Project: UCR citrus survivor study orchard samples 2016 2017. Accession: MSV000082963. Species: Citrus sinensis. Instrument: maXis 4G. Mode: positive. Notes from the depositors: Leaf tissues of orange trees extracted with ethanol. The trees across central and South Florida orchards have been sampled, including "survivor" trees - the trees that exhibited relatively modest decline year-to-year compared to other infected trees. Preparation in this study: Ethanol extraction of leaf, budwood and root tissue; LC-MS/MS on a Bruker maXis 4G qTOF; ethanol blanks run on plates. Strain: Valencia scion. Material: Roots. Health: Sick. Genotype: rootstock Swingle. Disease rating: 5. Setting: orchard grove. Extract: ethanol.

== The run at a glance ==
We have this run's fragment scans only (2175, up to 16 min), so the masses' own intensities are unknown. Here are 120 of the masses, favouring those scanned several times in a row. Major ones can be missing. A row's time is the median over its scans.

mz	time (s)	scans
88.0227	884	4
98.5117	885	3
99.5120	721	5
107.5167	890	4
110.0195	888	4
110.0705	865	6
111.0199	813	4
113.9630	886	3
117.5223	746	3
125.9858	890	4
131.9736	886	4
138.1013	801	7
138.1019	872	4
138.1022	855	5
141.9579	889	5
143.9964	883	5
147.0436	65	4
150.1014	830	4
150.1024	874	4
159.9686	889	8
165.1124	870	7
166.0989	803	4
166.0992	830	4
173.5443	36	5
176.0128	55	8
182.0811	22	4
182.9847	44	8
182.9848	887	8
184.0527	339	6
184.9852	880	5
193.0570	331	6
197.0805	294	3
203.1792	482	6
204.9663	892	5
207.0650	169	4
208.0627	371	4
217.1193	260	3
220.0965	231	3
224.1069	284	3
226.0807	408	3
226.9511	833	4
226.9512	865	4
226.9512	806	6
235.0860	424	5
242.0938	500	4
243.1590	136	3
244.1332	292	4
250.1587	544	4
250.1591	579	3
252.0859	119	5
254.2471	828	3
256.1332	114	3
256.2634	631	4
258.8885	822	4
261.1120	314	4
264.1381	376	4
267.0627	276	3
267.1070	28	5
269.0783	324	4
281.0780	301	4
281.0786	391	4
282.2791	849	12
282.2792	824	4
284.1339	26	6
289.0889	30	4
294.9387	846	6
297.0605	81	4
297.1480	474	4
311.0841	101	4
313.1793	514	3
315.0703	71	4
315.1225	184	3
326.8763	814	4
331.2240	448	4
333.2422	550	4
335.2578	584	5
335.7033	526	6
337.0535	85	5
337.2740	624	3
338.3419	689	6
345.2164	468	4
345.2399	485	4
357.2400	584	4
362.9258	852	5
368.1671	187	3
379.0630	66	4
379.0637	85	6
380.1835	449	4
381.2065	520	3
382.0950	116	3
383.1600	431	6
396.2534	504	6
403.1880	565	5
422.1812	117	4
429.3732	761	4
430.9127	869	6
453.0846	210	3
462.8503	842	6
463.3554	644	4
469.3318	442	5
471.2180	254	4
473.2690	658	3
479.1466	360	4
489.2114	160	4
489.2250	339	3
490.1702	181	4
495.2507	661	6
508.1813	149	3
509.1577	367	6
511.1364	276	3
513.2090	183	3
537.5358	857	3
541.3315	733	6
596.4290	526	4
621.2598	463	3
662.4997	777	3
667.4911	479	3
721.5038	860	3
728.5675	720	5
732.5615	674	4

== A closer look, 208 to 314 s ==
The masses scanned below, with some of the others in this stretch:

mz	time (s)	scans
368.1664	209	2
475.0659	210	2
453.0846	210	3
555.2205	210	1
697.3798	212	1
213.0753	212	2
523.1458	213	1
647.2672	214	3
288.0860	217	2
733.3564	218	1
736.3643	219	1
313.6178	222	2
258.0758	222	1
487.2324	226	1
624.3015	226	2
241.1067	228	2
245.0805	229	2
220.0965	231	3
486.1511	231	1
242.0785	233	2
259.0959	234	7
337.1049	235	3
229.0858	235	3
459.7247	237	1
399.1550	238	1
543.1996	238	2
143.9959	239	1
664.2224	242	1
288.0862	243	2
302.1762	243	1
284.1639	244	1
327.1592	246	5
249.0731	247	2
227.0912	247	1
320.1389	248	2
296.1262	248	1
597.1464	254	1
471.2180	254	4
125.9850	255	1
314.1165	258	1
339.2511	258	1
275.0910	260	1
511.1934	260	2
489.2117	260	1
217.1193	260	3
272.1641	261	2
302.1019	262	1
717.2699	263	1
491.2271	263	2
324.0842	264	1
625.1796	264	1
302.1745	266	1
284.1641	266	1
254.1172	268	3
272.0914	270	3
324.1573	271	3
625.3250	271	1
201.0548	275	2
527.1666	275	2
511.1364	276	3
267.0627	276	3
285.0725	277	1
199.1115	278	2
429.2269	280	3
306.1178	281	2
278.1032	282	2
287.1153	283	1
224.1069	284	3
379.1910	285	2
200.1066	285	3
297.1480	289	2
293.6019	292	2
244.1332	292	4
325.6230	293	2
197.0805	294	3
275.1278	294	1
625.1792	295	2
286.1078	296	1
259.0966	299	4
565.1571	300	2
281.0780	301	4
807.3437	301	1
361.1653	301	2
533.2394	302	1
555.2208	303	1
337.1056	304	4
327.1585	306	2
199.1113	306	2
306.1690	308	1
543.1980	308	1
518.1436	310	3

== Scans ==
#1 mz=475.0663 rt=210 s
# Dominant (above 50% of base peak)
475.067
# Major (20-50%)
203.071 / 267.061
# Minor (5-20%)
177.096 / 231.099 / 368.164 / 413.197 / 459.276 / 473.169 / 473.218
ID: Unassigned.

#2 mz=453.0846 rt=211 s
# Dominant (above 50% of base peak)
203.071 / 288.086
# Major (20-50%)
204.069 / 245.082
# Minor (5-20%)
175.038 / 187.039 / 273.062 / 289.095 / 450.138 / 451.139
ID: Tentative formulas, best first: C12H25N2O12S2+ 0.09.

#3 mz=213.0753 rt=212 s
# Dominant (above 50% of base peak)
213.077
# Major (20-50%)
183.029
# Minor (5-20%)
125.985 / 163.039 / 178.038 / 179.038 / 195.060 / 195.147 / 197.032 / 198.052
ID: Best ion formula, uncertain: C10H13O5+.

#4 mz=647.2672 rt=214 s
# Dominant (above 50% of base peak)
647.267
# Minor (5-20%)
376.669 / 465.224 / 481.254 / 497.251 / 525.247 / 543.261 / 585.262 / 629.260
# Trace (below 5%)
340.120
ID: Best ion formula, uncertain: C31H44NaO13+. (p = 0.73).
Fragment ions: 543.261 C30H39O9+ | 585.262 C30H42NaO10+ loss of CH2O3 | 629.260 C31H42NaO12+ loss of H2O | 647.267 C31H44NaO13+ (precursor)

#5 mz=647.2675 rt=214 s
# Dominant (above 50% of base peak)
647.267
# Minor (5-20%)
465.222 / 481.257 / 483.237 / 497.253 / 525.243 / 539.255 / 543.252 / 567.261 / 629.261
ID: Best ion formula, uncertain: C31H44NaO13+. (p = 0.73).
Fragment ions: 465.222 C26H34NaO6+ | 543.252 C28H40NaO9+ | 629.261 C31H42NaO12+ loss of H2O | 647.267 C31H44NaO13+ (precursor)

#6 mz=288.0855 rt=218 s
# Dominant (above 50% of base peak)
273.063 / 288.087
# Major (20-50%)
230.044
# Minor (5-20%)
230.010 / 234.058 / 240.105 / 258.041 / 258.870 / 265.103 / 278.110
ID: Best ion formula, uncertain: C15H14NO5+. (p = 0.81).
Candidates for C15H13NO5 [M+H]+, with the chance of each: Citrusinine II, COc1c(O)cc(O)c2c(=O)c3cccc(O)c3n(C)c12 (0.15) | other (0.85)
Fragment ions: 230.044 C12H8NO4+ loss of C3H6O | 258.041 C13H8NO5+ loss of C2H6 | 288.087 C15H14NO5+ (precursor)

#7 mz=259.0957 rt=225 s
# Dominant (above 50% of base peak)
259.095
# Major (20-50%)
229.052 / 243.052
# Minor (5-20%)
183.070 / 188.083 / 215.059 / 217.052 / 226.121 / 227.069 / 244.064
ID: Best ion formula, uncertain: C15H15O4+.

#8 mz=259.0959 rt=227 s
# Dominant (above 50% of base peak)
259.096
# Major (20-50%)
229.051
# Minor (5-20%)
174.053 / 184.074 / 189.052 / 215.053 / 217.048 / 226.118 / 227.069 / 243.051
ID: C15H15O4+; most likely C15H14O4 as [M+H]+. No structure assigned.

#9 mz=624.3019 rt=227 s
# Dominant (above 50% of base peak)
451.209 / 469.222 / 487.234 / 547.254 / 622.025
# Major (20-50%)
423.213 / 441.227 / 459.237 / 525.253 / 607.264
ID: Composition C31H46NO12+; not identified further. (p = 0.99).
Fragment ions: 441.227 C26H33O6+ | 459.237 C26H35O7+ | 487.234 C27H35O8+ | 547.254 C29H39O10+ loss of C2H7NO2

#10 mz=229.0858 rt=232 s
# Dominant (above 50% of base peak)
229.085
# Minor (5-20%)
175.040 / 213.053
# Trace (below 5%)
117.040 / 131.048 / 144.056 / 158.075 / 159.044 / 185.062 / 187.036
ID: C14H13O3+; most likely C14H12O3 as [M+H]+. No structure assigned. (p = 0.74).
Candidates, with the chance of each: Marmesin, CC(C)(O)C1Cc2cc3ccc(=O)oc3cc2O1 as [M+H-H2O]+ (0.09) | 2-prop-1-en-2-yl-2,3-dihydrofuro[2,3-g]chromen-6-one, C=C(C)C1Cc2cc3oc(=O)ccc3cc2O1 as [M+H]+ (0.07) | angenomalin, C=C(C)C1Cc2c(ccc3ccc(=O)oc23)O1 as [M+H]+ (0.03) | other (0.81)
Fragment ions: 131.048 C9H7O+ loss of C5H6O2 | 159.044 C10H7O2+ loss of C4H6O | 175.040 C10H7O3+ loss of C4H6 | 213.053 C13H9O3+ loss of CH4 | 229.085 C14H13O3+ (precursor)

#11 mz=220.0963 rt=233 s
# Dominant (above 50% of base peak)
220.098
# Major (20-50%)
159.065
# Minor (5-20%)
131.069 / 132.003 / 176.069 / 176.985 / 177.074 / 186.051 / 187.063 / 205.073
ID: Composition C12H14NO3+; not identified further. This scan alone may not settle the call.

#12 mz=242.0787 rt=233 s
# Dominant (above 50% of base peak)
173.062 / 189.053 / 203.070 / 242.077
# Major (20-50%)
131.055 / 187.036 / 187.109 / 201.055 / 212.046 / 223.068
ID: Best ion formula, uncertain: C12H13NNaO3+. This scan alone may not settle the call.

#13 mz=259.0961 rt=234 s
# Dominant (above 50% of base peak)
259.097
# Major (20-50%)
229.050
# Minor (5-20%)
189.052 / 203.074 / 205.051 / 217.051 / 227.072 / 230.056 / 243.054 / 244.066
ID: Composition C15H15O4+; not identified further. This scan alone may not settle the call.

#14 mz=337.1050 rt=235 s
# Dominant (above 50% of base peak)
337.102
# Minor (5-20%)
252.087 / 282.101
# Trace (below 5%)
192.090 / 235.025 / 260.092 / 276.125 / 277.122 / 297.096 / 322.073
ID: Best ion formula, uncertain: C18H18NaO5+. This ion alone may not settle the call.

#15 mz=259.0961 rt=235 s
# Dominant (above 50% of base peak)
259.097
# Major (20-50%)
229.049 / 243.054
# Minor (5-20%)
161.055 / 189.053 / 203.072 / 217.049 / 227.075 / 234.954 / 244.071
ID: Composition C15H15O4+; not identified further.

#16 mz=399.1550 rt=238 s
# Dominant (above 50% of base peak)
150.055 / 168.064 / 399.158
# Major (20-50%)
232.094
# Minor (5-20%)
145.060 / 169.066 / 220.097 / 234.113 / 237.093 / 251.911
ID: Fragments with one fitting formula: 145.060 C5H9N2O3+.

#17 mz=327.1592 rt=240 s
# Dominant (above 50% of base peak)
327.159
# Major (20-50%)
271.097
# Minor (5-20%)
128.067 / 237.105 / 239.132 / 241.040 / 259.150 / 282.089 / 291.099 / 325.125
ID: Best ion formula, uncertain: C20H23O4+.

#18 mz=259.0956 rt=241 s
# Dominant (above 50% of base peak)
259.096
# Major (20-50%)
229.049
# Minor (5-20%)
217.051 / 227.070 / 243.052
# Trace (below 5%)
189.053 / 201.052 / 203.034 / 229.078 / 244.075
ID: [M+H]+ of C15H14O4; a weak lead is Xanthoxyletin, COc1c2c(cc3oc(=O)ccc13)OC(C)(C)C=C2 or something close to it. (p = 0.52). Class: Coumarins and derivatives.
Candidates for C15H14O4 [M+H]+, with the chance of each: Xanthoxyletin, COc1c2c(cc3oc(=O)ccc13)OC(C)(C)C=C2 (0.24) | 4-methoxy-8,8-dimethylpyrano[2,3-f]chromen-2-one, COc1cc(=O)oc2c3c(ccc12)OC(C)(C)C=C3 (0.14) | Alloxanthoxyletin, COc1cc2oc(=O)ccc2c2c1C=CC(C)(C)O2 (0.08) | 5-Methoxyseselin, COc1cc2c(c3oc(=O)ccc13)C=CC(C)(C)O2 (0.04) | other (0.50)
Fragment ions: 189.053 C11H9O3+ loss of C4H6O | 203.034 C11H7O4+ loss of C4H8 | 227.070 C14H11O3+ loss of CH4O | 229.049 C13H9O4+ loss of C2H6 | 259.096 C15H15O4+ (precursor)

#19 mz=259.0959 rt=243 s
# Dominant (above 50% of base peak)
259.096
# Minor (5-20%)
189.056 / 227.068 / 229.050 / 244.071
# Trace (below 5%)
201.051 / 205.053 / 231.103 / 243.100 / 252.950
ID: C15H15O4+; most likely C15H14O4 as [M+H]+. No structure assigned.

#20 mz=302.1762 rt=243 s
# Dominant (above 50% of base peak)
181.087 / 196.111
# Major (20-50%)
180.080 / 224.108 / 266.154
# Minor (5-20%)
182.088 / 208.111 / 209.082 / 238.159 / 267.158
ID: Best ion formula, uncertain: C18H24NO3+. (p = 0.62).
Fragment ions: 181.087 C10H13O3+ | 196.111 C14H14N+ | 208.111 C15H14N+ | 224.108 C15H14NO+ | 238.159 C17H20N+ loss of CH2O2 + H2O | 266.154 C18H20NO+ loss of 2 H2O

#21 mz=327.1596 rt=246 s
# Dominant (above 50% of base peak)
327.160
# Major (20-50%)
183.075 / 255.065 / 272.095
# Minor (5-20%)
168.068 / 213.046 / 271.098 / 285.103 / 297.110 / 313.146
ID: Best ion formula, uncertain: C20H23O4+.

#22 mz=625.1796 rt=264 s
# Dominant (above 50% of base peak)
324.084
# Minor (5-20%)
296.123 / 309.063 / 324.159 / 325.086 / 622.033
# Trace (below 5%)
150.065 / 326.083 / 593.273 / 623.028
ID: C32H30N2NaO10+; most likely C16H15NO5 as [2M+Na]+. No structure assigned. This ion alone may not settle the call. (p = 0.93)

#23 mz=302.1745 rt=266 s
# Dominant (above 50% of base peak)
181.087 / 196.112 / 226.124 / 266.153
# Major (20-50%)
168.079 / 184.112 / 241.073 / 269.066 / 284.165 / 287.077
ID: C18H24NO3+; most likely C18H23NO3 as [M+H]+. No structure assigned. (p = 0.92).
Fragment ions: 168.079 C12H10N+ | 184.112 C13H14N+ | 196.112 C14H14N+ | 226.124 C15H16NO+ loss of C3H8O2 | 266.153 C18H20NO+ loss of 2 H2O | 284.165 C18H22NO2+ loss of H2O

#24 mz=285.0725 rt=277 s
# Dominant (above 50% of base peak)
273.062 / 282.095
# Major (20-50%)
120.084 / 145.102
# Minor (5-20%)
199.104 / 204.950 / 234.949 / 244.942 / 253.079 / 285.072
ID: Fragments with one fitting formula: 145.102 C11H13+.

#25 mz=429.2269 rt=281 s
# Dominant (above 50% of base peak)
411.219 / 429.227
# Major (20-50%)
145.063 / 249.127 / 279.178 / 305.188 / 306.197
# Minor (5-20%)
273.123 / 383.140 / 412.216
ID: Best ion formula, uncertain: C25H33O6+. (p = 0.54).
Fragment ions: 145.063 C10H9O+ | 249.127 C18H17O+ | 279.178 C13H27O6+ | 305.188 C22H25O+ | 411.219 C25H31O5+ loss of H2O | 429.227 C25H33O6+ (precursor)

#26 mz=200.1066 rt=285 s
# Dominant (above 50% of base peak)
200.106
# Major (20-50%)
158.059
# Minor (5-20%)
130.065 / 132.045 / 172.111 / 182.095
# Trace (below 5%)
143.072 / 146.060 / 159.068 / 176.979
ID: Composition C13H14NO+; not identified further. (p = 1.00).
Candidates for C13H13NO [M+H]+, with the chance of each: 3-(3'-Methyl-2'-butenylidene)-2-indolinone, CC(C)=CC=C1C(=O)Nc2ccccc21 (0.18) | 2-(3-methylbut-2-enylidene)-1H-indol-3-one, CC(C)=CC=C1Nc2ccccc2C1=O (0.14) | 7,7-dimethyl-1H-pyrano[2,3-g]indole, CC1(C)C=Cc2c(ccc3cc[nH]c23)O1 (0.06) | other (0.62)
Fragment ions: 130.065 C9H8N+ loss of C4H6O | 132.045 C8H6NO+ loss of C5H8 | 146.060 C9H8NO+ loss of C4H6 | 158.059 C10H8NO+ loss of C3H6 | 172.111 C12H14N+ loss of CO | 182.095 C13H12N+ loss of H2O | 200.106 C13H14NO+ (precursor)

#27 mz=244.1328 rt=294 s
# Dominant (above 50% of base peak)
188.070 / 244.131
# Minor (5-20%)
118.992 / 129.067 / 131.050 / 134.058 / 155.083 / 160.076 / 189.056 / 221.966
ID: Best ion formula, uncertain: C15H18NO2+. This scan alone may not settle the call. (p = 0.80).
Fragment ions: 131.050 C9H7O+ | 160.076 C10H10NO+ loss of C5H8O | 188.070 C11H10NO2+ loss of C4H8 | 244.131 C15H18NO2+ (precursor)

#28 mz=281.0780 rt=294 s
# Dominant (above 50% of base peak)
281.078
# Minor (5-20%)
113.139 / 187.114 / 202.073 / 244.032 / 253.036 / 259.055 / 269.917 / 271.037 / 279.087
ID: Composition C15H14NaO4+; not identified further. This ion alone may not settle the call.

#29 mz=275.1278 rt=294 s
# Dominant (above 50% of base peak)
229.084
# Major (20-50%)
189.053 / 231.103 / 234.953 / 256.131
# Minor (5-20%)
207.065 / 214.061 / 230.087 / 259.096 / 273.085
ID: Composition C16H19O4+; not identified further. (p = 0.91).
Fragment ions: 189.053 C11H9O3+ loss of C5H10O | 207.065 C11H11O4+ loss of C5H8 | 229.084 C14H13O3+ loss of C2H6O | 231.103 C14H15O3+ loss of C2H4O | 259.096 C15H15O4+ loss of CH4

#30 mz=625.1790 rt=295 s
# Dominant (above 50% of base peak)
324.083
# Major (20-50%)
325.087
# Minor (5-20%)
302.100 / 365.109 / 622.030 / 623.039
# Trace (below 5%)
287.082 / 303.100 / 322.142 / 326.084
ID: Composition C32H30N2NaO10+; not identified further. (p = 0.98).
Fragment ions: 365.109 C18H18N2NaO5+

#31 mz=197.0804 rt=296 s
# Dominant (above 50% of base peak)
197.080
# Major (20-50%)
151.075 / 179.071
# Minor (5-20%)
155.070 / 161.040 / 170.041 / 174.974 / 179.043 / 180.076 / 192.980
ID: C10H13O4+; most likely C10H12O4 as [M+H]+. No structure assigned.

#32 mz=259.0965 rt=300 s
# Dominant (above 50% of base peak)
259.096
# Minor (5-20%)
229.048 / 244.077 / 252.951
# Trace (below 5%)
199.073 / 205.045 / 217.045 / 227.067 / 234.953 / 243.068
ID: Composition C15H15O4+; not identified further.

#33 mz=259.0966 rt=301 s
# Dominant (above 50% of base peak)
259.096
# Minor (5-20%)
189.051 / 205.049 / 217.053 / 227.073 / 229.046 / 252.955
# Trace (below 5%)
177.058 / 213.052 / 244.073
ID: Composition C15H15O4+; not identified further.

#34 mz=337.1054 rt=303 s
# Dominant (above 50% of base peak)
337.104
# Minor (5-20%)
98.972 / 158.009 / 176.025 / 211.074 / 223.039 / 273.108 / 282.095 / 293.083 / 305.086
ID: Best ion formula, uncertain: C18H18NaO5+. This ion alone may not settle the call.

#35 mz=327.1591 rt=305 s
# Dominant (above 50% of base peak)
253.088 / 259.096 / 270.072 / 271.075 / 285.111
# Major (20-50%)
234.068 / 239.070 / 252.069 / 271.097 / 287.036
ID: Mass differences fit C3H6 to 285.111, C4H8 to 271.097, C5H8 to 259.096.

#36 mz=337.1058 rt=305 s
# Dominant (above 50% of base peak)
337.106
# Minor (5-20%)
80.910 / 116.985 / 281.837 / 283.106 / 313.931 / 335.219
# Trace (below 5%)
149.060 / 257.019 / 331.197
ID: Best ion formula, uncertain: C18H18NaO5+. This ion alone may not settle the call.

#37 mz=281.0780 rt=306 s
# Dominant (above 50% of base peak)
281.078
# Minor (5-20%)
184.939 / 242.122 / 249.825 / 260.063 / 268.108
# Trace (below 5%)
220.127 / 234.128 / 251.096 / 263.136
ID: Composition C15H14NaO4+; not identified further. This ion alone may not settle the call.

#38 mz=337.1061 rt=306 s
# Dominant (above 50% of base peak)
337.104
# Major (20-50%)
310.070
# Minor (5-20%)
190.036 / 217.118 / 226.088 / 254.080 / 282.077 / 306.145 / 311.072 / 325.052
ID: Best ion formula, uncertain: C18H18NaO5+. This ion alone may not settle the call.

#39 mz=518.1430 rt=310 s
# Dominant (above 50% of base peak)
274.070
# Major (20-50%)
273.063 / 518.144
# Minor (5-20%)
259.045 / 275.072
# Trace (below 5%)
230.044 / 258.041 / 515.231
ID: C28H24NO9+; most likely C28H23NO9 as [M+H]+. No structure assigned. (p = 0.97).
Candidates for C28H23NO9 [M+H]+, with the chance of each: COc1cc(O)c2c(=O)c3ccc(O)c(OC4c5c(ccc6ccc(=O)oc56)OC(C)(C)C4O)c3[nH]c2c1 (0.25) | Cn1c2cc(O)cc(O)c2c(=O)c2ccc(O)c(OC3c4c(ccc5ccc(=O)oc45)OC(C)(C)C3O)c21 (in silico) (0.03) | other (0.72)
Fragment ions: 230.044 C12H8NO4+ | 259.045 C10H11O8+ | 274.070 C14H12NO5+ | 518.144 C28H24NO9+ (precursor)

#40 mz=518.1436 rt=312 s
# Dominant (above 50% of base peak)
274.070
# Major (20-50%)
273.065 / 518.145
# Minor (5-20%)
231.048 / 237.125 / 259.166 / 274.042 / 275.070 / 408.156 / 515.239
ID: C28H24NO9+; most likely C28H23NO9 as [M+H]+. No structure assigned. (p = 0.91). Class: Quinolines and derivatives. This scan alone may not settle the call.
Candidates for C28H23NO9 [M+H]+, with the chance of each: COc1cc(O)c2c(=O)c3ccc(O)c(OC4c5c(ccc6ccc(=O)oc56)OC(C)(C)C4O)c3[nH]c2c1 (0.23) | other (0.77)
Fragment ions: 231.048 C9H11O7+ | 274.070 C14H12NO5+ | 275.070 C18H11O3+ | 518.145 C28H24NO9+ (precursor)

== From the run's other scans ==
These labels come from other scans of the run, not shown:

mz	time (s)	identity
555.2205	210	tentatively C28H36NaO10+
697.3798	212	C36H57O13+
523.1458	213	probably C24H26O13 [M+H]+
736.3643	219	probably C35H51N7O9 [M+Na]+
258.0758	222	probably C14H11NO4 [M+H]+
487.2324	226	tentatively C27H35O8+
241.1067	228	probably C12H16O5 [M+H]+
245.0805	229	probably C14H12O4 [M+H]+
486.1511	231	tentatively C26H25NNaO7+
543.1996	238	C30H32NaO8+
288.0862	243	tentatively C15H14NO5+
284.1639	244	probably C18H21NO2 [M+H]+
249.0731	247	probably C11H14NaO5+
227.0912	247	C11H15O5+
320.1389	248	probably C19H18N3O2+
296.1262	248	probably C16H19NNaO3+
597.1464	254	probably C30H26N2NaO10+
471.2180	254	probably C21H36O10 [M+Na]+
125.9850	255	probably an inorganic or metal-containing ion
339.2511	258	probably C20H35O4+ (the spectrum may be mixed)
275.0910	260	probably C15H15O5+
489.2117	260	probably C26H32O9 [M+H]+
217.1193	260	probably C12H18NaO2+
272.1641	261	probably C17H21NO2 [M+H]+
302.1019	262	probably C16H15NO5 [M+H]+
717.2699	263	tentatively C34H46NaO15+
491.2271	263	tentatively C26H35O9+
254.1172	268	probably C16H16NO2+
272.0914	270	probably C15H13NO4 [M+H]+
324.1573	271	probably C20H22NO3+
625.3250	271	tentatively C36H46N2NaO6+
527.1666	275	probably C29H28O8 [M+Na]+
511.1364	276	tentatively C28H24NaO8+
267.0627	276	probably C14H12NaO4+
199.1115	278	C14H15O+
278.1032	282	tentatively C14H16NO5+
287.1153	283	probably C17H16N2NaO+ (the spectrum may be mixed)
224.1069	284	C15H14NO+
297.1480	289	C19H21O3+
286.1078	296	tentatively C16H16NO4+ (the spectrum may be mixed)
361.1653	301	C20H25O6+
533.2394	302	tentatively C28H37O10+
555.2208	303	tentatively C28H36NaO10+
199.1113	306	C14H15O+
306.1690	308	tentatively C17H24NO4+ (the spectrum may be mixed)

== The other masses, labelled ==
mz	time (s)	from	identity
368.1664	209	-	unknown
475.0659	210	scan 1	unknown
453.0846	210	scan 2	unknown
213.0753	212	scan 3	tentatively C10H13O5+
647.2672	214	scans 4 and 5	tentatively C31H44NaO13+
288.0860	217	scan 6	tentatively C15H14NO5+
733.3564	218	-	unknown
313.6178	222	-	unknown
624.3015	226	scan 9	C31H46NO12+
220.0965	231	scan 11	probably C12H14NO3+
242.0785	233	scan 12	tentatively C12H13NNaO3+
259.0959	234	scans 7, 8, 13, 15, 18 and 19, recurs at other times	tentatively Xanthoxyletin or an isomer, C15H14O4 [M+H]+ (perhaps background, or a peak's tail)
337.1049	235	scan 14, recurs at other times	tentatively C18H18NaO5+ (perhaps background, or a peak's tail)
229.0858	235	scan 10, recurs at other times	probably C14H12O3 [M+H]+ (perhaps background, or a peak's tail)
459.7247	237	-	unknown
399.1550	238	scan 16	unknown
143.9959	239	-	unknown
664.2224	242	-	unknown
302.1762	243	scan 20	tentatively C18H24NO3+
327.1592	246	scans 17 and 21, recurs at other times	tentatively C20H23O4+ (perhaps background, or a peak's tail)
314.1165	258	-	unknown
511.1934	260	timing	probably [M+Na]+ of the molecule that gives 489.2117 (C26H32O9)
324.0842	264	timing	probably [M+Na]+ of the molecule that gives 302.1019 (C16H15NO5)
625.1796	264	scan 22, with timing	probably [2M+Na]+ of the molecule that gives 302.1019 (C16H15NO5)
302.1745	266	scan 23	probably C18H23NO3 [M+H]+
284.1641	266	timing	probably [M+H-H2O]+ of the molecule that gives 302.1745 (C18H23NO3)
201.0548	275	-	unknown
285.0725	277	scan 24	unknown
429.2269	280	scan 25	tentatively C25H33O6+
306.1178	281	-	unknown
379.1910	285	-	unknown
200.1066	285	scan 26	C13H14NO+
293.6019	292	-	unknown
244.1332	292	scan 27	tentatively C15H18NO2+
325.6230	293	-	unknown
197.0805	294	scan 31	probably C10H12O4 [M+H]+
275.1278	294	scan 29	C16H19O4+
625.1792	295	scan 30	C32H30N2NaO10+
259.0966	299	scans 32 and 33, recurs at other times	probably C15H15O4+ (perhaps background, or a peak's tail)
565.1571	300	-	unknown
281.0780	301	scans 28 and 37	probably C15H14NaO4+
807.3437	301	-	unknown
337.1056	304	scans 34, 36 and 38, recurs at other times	tentatively C18H18NaO5+ (perhaps background, or a peak's tail)
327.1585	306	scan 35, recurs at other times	unknown (perhaps background, or a peak's tail)
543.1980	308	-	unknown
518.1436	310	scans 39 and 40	probably C28H23NO9 [M+H]+

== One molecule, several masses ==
- At 260 s, 2 masses probably come from one molecule, C26H32O9: 489.2117 [M+H]+ and 511.1934 [M+Na]+.
- At 262 s, 3 masses probably come from one molecule, C16H15NO5: 302.1019 [M+H]+, 324.0842 [M+Na]+ and 625.1796 [2M+Na]+.
- At 266 s, 2 masses probably come from one molecule, C18H23NO3: 302.1745 [M+H]+ and 284.1641 [M+H-H2O]+.